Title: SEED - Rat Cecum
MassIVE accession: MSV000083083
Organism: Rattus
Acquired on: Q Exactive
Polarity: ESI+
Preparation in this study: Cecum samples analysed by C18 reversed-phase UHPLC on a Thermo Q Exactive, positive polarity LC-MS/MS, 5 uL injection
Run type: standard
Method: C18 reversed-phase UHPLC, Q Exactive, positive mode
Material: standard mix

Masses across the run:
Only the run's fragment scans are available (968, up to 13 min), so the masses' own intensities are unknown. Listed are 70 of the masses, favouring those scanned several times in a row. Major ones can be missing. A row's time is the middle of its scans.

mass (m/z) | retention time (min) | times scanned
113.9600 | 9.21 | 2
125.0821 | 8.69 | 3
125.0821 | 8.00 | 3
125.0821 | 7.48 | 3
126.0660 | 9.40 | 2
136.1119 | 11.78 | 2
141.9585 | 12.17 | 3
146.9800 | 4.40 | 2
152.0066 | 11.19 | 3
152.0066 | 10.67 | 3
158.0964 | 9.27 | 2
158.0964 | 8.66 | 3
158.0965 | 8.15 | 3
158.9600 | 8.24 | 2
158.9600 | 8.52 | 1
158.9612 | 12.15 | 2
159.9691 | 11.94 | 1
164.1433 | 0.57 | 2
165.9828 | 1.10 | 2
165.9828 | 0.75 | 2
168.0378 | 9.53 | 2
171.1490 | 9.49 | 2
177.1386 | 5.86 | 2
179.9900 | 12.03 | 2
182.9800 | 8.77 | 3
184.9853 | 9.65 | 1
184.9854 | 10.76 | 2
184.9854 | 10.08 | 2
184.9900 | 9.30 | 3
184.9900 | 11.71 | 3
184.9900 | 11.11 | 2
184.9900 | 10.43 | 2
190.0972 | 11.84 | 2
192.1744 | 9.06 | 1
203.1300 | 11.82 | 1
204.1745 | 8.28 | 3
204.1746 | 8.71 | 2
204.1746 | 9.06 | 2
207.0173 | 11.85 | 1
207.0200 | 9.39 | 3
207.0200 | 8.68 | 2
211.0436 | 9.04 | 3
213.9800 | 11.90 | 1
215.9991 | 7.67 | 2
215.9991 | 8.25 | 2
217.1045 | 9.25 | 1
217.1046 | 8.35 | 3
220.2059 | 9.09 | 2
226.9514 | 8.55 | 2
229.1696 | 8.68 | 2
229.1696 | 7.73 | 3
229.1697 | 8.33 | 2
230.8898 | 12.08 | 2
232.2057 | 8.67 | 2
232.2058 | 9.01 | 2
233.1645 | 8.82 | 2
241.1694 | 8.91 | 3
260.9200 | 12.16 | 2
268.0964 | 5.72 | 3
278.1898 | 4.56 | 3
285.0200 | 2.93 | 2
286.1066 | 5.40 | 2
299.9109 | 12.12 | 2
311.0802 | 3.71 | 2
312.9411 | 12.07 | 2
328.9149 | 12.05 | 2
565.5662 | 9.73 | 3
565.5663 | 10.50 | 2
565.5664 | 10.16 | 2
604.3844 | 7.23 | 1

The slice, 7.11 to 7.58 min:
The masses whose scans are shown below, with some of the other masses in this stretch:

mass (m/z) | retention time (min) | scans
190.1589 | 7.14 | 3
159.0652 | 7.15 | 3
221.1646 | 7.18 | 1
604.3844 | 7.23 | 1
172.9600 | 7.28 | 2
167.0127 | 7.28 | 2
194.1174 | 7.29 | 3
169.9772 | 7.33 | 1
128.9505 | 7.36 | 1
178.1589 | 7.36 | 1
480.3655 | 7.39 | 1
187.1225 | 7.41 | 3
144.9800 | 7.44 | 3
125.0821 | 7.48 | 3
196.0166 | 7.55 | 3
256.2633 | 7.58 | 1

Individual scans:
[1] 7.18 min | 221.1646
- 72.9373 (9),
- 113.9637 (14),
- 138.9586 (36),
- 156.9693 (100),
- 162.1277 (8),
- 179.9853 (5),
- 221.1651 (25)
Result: Likely inorganic or metal-containing ion. Estimated probability 0.80.

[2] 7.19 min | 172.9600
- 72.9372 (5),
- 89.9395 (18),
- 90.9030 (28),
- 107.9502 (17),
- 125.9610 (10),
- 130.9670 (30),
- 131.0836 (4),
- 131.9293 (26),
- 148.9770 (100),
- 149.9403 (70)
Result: Likely inorganic or metal-containing ion. Estimated probability 0.80.

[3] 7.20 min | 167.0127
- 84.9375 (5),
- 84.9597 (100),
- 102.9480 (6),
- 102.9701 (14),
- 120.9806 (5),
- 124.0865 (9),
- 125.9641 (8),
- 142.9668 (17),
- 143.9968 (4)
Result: Likely inorganic or metal-containing ion. Estimated probability 0.80.

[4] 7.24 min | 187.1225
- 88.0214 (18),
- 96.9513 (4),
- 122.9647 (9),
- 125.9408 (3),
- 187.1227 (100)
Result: Ion formula probably C12H15N2+. A better scan would help confirm this.

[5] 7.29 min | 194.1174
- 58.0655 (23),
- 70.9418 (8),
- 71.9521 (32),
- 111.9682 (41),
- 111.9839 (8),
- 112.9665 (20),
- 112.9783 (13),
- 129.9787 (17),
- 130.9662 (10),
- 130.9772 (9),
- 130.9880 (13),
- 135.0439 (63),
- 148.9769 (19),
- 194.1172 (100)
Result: Precursor loses C3H9N to 135.0439. Fragment formulas: 135.0439 C8H7O2+, 58.0655 C3H8N+. Likely formula C11H16NO2 ([M]+, ion C11H16NO2+).

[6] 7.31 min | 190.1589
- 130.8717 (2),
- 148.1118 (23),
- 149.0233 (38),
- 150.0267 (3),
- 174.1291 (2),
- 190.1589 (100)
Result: Precursor loses C3H6 to 148.1118. The ion is C13H20N+.

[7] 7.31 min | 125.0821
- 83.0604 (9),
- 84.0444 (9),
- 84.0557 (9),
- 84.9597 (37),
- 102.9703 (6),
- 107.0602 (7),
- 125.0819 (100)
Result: Fragment formulas: 84.0557 C3H6N3+, 83.0604 C4H7N2+. Likely formula C5H8N4 ([M+H]+, ion C5H9N4+).

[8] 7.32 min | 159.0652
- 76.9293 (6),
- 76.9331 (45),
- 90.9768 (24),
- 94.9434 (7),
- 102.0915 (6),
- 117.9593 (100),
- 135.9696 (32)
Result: Likely inorganic or metal-containing ion. Estimated probability 0.80.

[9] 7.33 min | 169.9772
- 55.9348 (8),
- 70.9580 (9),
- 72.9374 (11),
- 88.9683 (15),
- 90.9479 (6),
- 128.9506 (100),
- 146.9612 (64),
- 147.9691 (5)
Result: Likely inorganic or metal-containing ion. Estimated probability 0.80.

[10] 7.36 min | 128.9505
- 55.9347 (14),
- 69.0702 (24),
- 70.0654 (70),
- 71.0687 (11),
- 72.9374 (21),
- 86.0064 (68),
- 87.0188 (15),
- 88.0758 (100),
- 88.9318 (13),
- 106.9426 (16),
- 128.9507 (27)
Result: Reads as iron adduct ion (FeC2H3NO2+). A better scan would help confirm this. Estimated probability 0.95.

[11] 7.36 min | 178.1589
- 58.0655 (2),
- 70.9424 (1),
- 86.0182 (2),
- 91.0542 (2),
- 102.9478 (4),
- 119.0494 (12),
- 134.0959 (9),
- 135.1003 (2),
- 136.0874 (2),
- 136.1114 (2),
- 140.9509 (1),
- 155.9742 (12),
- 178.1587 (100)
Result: Precursor loses C3H6 to 136.1114. Peaks explained: 134.0959 C9H12N+, 58.0655 C3H8N+. Ion formula probably C12H20N+.

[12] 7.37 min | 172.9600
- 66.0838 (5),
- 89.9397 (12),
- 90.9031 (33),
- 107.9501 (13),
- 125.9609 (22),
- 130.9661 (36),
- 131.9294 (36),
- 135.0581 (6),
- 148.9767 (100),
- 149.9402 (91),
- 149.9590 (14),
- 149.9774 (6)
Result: Likely inorganic or metal-containing ion. Estimated probability 0.80.

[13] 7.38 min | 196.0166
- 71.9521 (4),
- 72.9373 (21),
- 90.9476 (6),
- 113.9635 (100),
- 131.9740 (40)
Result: Likely inorganic or metal-containing ion. Estimated probability 0.80.

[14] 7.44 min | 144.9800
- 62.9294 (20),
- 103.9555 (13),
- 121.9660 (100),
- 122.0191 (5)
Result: Likely inorganic or metal-containing ion. A better scan would help confirm this. Estimated probability 0.78.

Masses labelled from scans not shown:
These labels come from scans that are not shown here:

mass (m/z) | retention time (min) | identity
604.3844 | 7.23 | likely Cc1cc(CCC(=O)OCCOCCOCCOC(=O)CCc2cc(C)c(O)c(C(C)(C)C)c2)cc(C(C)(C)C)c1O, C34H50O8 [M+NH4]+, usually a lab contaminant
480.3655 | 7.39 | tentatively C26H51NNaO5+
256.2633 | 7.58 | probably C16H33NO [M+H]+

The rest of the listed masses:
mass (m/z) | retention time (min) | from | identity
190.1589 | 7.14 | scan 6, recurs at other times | probably C13H20N+ (perhaps background, or a peak's tail)
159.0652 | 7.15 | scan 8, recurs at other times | probably an inorganic or metal-containing ion (perhaps background, or a peak's tail)
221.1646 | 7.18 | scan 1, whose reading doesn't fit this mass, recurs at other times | unlabelled (perhaps background, or a peak's tail)
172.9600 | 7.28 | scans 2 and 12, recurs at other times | probably an inorganic or metal-containing ion (perhaps background, or a peak's tail)
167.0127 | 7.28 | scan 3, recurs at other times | probably an inorganic or metal-containing ion (perhaps background, or a peak's tail)
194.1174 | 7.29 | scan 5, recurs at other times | probably C11H16NO2 [M]+ (perhaps background, or a peak's tail)
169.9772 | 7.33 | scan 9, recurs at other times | probably an inorganic or metal-containing ion (perhaps background, or a peak's tail)
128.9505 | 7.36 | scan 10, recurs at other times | probably an iron adduct ion (perhaps background, or a peak's tail)
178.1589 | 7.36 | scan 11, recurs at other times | tentatively C12H20N+ (perhaps background, or a peak's tail)
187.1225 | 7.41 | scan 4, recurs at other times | tentatively C12H15N2+ (perhaps background, or a peak's tail)
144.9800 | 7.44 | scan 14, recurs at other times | probably an inorganic or metal-containing ion (perhaps background, or a peak's tail)
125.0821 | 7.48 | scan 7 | probably C5H8N4 [M+H]+
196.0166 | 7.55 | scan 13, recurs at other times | probably an inorganic or metal-containing ion (perhaps background, or a peak's tail)